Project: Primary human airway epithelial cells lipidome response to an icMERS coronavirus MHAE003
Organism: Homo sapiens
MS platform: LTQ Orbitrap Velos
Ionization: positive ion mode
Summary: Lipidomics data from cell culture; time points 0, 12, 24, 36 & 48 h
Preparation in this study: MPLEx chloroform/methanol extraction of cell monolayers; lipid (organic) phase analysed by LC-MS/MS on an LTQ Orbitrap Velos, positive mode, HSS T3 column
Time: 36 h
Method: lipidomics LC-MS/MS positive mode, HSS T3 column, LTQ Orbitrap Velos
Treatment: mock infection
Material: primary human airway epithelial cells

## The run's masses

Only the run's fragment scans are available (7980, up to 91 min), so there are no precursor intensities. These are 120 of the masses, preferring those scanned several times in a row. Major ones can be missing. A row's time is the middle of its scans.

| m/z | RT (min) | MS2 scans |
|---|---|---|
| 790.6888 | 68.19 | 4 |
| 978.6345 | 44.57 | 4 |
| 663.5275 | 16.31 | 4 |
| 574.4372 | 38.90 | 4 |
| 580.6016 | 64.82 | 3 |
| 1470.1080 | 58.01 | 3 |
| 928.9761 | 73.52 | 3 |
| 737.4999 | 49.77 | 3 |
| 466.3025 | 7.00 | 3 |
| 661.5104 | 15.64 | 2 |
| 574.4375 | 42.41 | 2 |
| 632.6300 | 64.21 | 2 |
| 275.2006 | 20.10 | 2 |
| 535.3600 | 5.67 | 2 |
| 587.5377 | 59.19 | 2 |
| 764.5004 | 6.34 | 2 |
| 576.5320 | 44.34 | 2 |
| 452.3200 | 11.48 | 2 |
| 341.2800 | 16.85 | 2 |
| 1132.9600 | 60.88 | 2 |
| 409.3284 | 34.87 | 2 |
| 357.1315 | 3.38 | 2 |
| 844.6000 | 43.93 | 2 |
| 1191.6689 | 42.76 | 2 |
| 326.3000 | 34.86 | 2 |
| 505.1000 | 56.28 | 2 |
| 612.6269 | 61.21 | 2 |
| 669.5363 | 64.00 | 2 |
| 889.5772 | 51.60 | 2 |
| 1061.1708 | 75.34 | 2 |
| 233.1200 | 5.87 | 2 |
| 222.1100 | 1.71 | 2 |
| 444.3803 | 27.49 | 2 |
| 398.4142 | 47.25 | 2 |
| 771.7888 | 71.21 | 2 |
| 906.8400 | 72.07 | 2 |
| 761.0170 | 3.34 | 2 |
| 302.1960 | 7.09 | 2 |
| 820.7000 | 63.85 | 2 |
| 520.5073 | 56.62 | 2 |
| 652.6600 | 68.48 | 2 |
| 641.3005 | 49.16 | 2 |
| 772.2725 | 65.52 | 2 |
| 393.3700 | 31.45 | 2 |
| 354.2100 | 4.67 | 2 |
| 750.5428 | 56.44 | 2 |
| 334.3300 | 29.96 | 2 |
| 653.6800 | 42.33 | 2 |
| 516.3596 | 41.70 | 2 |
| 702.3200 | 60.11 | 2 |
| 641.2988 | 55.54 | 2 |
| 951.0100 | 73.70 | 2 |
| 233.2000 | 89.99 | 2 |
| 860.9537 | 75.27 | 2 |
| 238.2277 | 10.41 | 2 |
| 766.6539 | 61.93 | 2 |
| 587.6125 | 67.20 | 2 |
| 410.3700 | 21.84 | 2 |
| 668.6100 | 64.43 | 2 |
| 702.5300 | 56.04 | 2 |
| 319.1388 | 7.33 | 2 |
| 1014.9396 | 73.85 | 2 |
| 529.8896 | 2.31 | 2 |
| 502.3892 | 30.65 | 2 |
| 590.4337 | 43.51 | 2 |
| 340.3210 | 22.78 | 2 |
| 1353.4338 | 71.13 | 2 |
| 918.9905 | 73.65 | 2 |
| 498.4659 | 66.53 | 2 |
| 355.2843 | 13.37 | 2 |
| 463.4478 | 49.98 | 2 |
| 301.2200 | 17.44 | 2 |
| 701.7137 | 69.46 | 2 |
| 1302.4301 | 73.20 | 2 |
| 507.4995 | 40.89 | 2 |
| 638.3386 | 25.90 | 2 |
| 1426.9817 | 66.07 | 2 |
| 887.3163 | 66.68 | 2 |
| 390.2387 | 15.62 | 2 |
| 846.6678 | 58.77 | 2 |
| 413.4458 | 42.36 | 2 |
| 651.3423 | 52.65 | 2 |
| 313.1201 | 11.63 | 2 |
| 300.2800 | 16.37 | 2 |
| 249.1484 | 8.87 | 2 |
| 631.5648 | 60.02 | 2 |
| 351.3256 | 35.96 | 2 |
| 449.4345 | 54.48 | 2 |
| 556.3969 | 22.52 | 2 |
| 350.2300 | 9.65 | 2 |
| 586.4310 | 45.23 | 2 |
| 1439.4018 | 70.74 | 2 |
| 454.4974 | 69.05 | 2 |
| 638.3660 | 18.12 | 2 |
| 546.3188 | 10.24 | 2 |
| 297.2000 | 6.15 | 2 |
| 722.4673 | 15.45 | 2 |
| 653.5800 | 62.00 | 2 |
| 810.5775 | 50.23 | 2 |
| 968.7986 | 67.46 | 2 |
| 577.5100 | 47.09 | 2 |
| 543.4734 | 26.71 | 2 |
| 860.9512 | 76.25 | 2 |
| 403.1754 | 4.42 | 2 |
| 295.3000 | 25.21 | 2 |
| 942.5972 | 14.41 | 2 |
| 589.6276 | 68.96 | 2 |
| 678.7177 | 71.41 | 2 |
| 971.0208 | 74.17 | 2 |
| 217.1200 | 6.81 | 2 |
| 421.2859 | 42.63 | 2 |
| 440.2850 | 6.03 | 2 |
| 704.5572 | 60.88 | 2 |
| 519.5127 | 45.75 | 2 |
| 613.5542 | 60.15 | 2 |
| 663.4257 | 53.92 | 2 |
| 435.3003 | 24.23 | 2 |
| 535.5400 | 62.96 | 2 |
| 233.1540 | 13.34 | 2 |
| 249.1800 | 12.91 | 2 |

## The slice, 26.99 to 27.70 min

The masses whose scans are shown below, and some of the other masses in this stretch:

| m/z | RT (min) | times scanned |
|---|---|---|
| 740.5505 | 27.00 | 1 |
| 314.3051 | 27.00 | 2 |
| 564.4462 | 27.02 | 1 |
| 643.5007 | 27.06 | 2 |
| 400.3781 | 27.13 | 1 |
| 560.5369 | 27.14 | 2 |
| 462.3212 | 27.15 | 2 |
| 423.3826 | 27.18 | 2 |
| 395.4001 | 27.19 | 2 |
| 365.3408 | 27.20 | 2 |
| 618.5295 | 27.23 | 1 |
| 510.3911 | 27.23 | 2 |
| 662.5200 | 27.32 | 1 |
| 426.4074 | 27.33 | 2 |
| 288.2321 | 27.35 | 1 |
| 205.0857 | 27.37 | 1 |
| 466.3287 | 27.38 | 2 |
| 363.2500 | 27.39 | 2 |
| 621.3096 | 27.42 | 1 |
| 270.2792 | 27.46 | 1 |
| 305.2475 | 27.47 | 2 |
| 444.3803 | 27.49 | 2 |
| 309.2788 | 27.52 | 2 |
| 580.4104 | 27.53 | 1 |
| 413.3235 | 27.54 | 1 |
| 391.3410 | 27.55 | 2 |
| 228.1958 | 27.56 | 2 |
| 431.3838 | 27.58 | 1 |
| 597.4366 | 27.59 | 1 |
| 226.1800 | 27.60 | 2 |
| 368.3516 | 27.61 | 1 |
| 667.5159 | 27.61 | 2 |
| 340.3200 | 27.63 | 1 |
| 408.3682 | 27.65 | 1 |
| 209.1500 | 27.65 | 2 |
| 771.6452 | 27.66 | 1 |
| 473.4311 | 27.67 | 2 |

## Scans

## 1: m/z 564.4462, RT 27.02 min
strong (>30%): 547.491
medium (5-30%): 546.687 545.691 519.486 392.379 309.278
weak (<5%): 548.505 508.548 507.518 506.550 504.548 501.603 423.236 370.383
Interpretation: Best ion formula, uncertain: C30H62NO8+. Much of the strong signal is not assigned to this ion.

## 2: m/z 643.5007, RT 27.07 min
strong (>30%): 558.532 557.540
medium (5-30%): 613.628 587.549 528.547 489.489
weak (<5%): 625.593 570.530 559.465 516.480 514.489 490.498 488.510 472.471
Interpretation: Likely inorganic or metal-containing ion. Estimated probability 0.65.

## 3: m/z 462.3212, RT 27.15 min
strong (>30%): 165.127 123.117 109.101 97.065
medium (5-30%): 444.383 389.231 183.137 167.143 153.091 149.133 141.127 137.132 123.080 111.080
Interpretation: Best ion formula, uncertain: C27H44NO5+. Estimated probability 0.76.
Peaks: 97.065 C6H9O+; 109.101 C8H13+; 111.080 C7H11O+; 123.080 C8H11O+; 123.117 C9H15+; 137.132 C10H17+; 141.127 C9H17O+; 149.133 C11H17+; 153.091 C9H13O2+; 165.127 C11H17O+; 167.143 C11H19O+; 183.137 C11H19O2+; 389.231 C23H33O5+ (C4H11N lost)

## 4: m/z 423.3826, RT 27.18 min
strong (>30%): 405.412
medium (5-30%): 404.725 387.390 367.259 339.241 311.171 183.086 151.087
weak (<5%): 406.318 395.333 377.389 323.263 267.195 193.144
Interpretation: Ion formula C27H51O3+; adduct and structure open. This scan alone may not settle the call. Much of the strong signal is not assigned to this ion.

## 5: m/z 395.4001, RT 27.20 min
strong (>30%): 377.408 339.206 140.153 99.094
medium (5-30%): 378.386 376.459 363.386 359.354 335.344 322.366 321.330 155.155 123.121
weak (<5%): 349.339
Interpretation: Best ion formula, uncertain: C25H51N2O+. This scan alone may not settle the call. Much of the strong signal is not assigned to this ion.

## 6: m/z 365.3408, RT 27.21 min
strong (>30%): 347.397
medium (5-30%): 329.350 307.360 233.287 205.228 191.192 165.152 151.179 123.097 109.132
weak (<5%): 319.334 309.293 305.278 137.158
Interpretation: Ion formula C24H45O2+; adduct and structure open. This scan alone may not settle the call. Much of the strong signal is not assigned to this ion.

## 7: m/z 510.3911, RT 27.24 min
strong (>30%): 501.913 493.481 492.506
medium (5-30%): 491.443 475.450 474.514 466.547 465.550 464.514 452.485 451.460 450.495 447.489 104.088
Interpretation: Best ion formula, uncertain: C26H57NO6P+. Much of the strong signal is not assigned to this ion.

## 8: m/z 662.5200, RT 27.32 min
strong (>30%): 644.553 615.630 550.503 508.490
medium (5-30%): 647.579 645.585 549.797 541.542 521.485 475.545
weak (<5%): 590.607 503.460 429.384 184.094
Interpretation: Likely inorganic or metal-containing ion. Estimated probability 0.65.

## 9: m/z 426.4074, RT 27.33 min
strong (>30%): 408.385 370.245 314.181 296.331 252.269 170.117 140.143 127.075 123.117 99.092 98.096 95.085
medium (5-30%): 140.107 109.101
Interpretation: By mass alone: 140.143 C9H18N+, 123.117 C9H15+, 109.101 C8H13+, 99.092 C5H11N2+, 98.096 C6H12N+, 95.085 C7H11+.

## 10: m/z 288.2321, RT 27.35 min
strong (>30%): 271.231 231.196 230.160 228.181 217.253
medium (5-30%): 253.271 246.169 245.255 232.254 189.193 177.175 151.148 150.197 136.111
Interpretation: Best ion formula, uncertain: C19H30NO+. This scan alone may not settle the call.

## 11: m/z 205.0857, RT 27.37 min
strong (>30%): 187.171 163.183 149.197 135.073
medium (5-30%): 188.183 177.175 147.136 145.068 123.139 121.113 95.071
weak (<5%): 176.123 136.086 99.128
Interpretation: Best ion formula, uncertain: C12H13O3+. This scan alone may not settle the call. Much of the strong signal is not assigned to this ion.

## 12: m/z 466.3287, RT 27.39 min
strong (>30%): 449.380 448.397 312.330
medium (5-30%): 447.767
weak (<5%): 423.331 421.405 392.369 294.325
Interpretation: Ion formula C23H49NO6P+; adduct and structure open. This scan alone may not settle the call. Much of the strong signal is not assigned to this ion.

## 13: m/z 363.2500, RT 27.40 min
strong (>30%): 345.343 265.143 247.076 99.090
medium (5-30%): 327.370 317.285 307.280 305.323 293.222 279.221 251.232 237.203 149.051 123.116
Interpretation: Best ion formula, uncertain: C22H35O4+. This scan alone may not settle the call. Much of the strong signal is not assigned to this ion.

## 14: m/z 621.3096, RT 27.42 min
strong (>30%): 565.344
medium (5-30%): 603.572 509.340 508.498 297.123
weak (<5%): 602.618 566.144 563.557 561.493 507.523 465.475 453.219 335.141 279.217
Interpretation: Best ion formula, uncertain: C33H51O7P2+. This scan alone may not settle the call. Much of the strong signal is not assigned to this ion.

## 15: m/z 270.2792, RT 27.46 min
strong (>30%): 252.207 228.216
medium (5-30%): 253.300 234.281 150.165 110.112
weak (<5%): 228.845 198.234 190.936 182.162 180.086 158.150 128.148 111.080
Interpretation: Best ion formula, uncertain: C17H36NO+. This scan alone may not settle the call. Much of the strong signal is not assigned to this ion.

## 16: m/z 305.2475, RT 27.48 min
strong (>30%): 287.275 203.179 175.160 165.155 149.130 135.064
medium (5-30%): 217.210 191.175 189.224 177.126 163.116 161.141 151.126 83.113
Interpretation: Best ion formula, uncertain: C20H33O2+. This scan alone may not settle the call. Much of the strong signal is not assigned to this ion.

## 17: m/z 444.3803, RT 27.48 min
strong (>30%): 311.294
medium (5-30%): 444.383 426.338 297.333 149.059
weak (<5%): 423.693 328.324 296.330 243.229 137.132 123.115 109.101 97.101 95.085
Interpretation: Formula candidates: C29H50NO2+ 0.25.

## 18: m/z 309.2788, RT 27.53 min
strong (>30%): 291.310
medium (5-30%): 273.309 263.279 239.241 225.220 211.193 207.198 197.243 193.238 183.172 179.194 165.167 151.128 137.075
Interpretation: Ion formula C20H37O2+; adduct and structure open. This scan alone may not settle the call. Much of the strong signal is not assigned to this ion.

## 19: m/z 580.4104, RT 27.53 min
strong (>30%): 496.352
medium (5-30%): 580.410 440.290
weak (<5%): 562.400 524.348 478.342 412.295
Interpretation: Best ion formula, uncertain: C35H54N3O4+. Estimated probability 0.64.
Peaks: 440.290 C26H38N3O3+; 496.352 C30H46N3O3+ (C5H8O lost); 580.410 C35H54N3O4+ precursor

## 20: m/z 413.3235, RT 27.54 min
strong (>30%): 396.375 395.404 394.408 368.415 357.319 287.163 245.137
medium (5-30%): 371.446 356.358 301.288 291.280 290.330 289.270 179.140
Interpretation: Ion formula C22H46NaO5+; adduct and structure open. Another ion of the same compound would help confirm this.

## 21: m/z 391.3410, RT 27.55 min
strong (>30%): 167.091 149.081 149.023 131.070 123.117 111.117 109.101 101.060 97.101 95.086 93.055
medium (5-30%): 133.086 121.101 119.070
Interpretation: Ion C22H47O5+, likely [M+H]+ of C22H46O5; structure open. Estimated probability 0.96.
Peaks: 93.055 C3H9O3+; 95.086 C7H11+; 97.101 C7H13+; 101.060 C5H9O2+; 109.101 C8H13+; 111.117 C8H15+; 119.070 C5H11O3+; 121.101 C9H13+; 123.117 C9H15+; 131.070 C6H11O3+; 149.081 C6H13O4+; 167.091 C6H15O5+
Ranked candidates for C22H46O5 [M+H]+: CC(C)CCCC(C)CCCC(C)CCCOCC(O)COCC(O)CO: 26%; 3-(3-hexadecoxy-2-hydroxypropoxy)propane-1,2-diol, CCCCCCCCCCCCCCCCOCC(O)COCC(O)CO: 14%; something else: 60%

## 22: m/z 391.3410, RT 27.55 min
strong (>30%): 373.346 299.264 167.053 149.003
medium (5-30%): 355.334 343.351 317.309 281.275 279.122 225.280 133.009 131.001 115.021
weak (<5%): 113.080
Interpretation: Ion formula C22H47O5+; adduct and structure open. This scan alone may not settle the call. Much of the strong signal is not assigned to this ion.

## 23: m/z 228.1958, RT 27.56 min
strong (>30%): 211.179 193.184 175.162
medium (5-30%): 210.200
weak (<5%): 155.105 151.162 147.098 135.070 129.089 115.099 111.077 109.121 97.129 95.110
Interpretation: Ion formula C13H26NO2+; adduct and structure open. This scan alone may not settle the call. Much of the strong signal is not assigned to this ion.

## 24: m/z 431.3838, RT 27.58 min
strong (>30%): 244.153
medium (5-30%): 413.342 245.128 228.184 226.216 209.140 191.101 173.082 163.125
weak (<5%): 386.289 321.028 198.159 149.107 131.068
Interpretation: Formula candidates: C24H51N2O4+ 0.13.

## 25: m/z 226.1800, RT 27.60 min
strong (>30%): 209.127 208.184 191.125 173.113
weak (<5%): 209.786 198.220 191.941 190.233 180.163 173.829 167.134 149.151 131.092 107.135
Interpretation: Ion formula C13H24NO2+; adduct and structure open. This scan alone may not settle the call. Much of the strong signal is not assigned to this ion.

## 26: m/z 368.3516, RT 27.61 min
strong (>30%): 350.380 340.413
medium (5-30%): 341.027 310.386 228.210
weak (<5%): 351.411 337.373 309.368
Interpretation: Best ion formula, uncertain: C23H46NO2+. Much of the strong signal is not assigned to this ion.

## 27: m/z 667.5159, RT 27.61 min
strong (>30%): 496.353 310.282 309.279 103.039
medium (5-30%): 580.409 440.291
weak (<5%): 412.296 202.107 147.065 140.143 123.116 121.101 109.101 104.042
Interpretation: Likely inorganic or metal-containing ion. This scan alone may not settle the call. Estimated probability 0.78.

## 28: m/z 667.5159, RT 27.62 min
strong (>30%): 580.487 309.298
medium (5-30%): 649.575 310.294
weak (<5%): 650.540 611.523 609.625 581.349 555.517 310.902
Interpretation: Likely inorganic or metal-containing ion. This scan alone may not settle the call. Estimated probability 0.78.

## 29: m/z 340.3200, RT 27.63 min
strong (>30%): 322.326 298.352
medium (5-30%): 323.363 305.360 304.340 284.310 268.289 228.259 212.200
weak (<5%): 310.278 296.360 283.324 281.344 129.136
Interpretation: Best ion formula, uncertain: C21H42NO2+. Much of the strong signal is not assigned to this ion.

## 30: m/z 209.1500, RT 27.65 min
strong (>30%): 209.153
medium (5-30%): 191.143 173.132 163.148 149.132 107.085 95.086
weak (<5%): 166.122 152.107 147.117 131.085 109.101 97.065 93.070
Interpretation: No confident match or formula.

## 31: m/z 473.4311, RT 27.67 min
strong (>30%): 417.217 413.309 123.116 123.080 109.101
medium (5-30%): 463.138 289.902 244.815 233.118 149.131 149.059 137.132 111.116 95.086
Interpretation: By mass alone: 137.132 C10H17+, 123.116 C9H15+, 109.101 C8H13+, 95.086 C7H11+.

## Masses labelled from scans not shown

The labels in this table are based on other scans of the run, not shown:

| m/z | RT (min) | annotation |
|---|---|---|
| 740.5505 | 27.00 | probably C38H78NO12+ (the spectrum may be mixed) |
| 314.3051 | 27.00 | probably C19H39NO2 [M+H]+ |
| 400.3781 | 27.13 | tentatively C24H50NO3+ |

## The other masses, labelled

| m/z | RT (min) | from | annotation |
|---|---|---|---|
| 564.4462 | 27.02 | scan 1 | tentatively C30H62NO8+ (the spectrum may be mixed) |
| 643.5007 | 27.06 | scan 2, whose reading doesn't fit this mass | unassigned |
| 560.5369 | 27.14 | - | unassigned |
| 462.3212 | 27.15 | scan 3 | tentatively C27H44NO5+ |
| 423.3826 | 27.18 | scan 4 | probably C27H51O3+ (the spectrum may be mixed) |
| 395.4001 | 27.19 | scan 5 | tentatively C25H51N2O+ (the spectrum may be mixed) |
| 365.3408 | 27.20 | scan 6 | probably C24H45O2+ (the spectrum may be mixed) |
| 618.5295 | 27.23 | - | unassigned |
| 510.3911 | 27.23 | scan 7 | tentatively C26H57NO6P+ (the spectrum may be mixed) |
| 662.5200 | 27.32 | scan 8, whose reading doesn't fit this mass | unassigned |
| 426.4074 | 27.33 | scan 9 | unassigned |
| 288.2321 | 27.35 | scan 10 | tentatively C19H30NO+ |
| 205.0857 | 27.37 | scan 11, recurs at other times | tentatively C12H13O3+ (the spectrum may be mixed) (perhaps background, or a peak's tail) |
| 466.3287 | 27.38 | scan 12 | probably C23H49NO6P+ (the spectrum may be mixed) |
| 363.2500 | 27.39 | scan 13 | tentatively C22H35O4+ (the spectrum may be mixed) |
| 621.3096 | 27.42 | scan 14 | tentatively C33H51O7P2+ (the spectrum may be mixed) |
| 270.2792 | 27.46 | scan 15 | tentatively C17H36NO+ (the spectrum may be mixed) |
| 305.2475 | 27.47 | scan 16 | tentatively C20H33O2+ (the spectrum may be mixed) |
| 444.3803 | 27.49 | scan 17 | unassigned |
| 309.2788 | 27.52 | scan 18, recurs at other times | probably C20H37O2+ (the spectrum may be mixed) (perhaps background, or a peak's tail) |
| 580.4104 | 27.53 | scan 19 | tentatively C35H54N3O4+ |
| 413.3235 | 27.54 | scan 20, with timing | probably [M+Na]+ of the molecule that gives 391.3410 (C22H46O5) |
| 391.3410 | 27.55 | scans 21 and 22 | probably C22H46O5 [M+H]+ |
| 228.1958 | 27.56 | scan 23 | probably C13H26NO2+ (the spectrum may be mixed) |
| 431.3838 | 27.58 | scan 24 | unassigned |
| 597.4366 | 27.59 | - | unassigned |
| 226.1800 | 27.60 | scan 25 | probably C13H24NO2+ (the spectrum may be mixed) |
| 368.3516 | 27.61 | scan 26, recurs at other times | tentatively C23H46NO2+ (the spectrum may be mixed) (perhaps background, or a peak's tail) |
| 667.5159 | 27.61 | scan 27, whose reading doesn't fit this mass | unassigned |
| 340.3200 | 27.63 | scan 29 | tentatively C21H42NO2+ (the spectrum may be mixed) |
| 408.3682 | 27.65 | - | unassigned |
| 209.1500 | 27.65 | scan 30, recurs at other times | unassigned (perhaps background, or a peak's tail) |
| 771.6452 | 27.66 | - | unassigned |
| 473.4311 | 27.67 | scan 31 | unassigned |

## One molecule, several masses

- At 27.55 min, 2 masses probably come from one molecule, C22H46O5: 391.3410 [M+H]+ and 413.3235 [M+Na]+.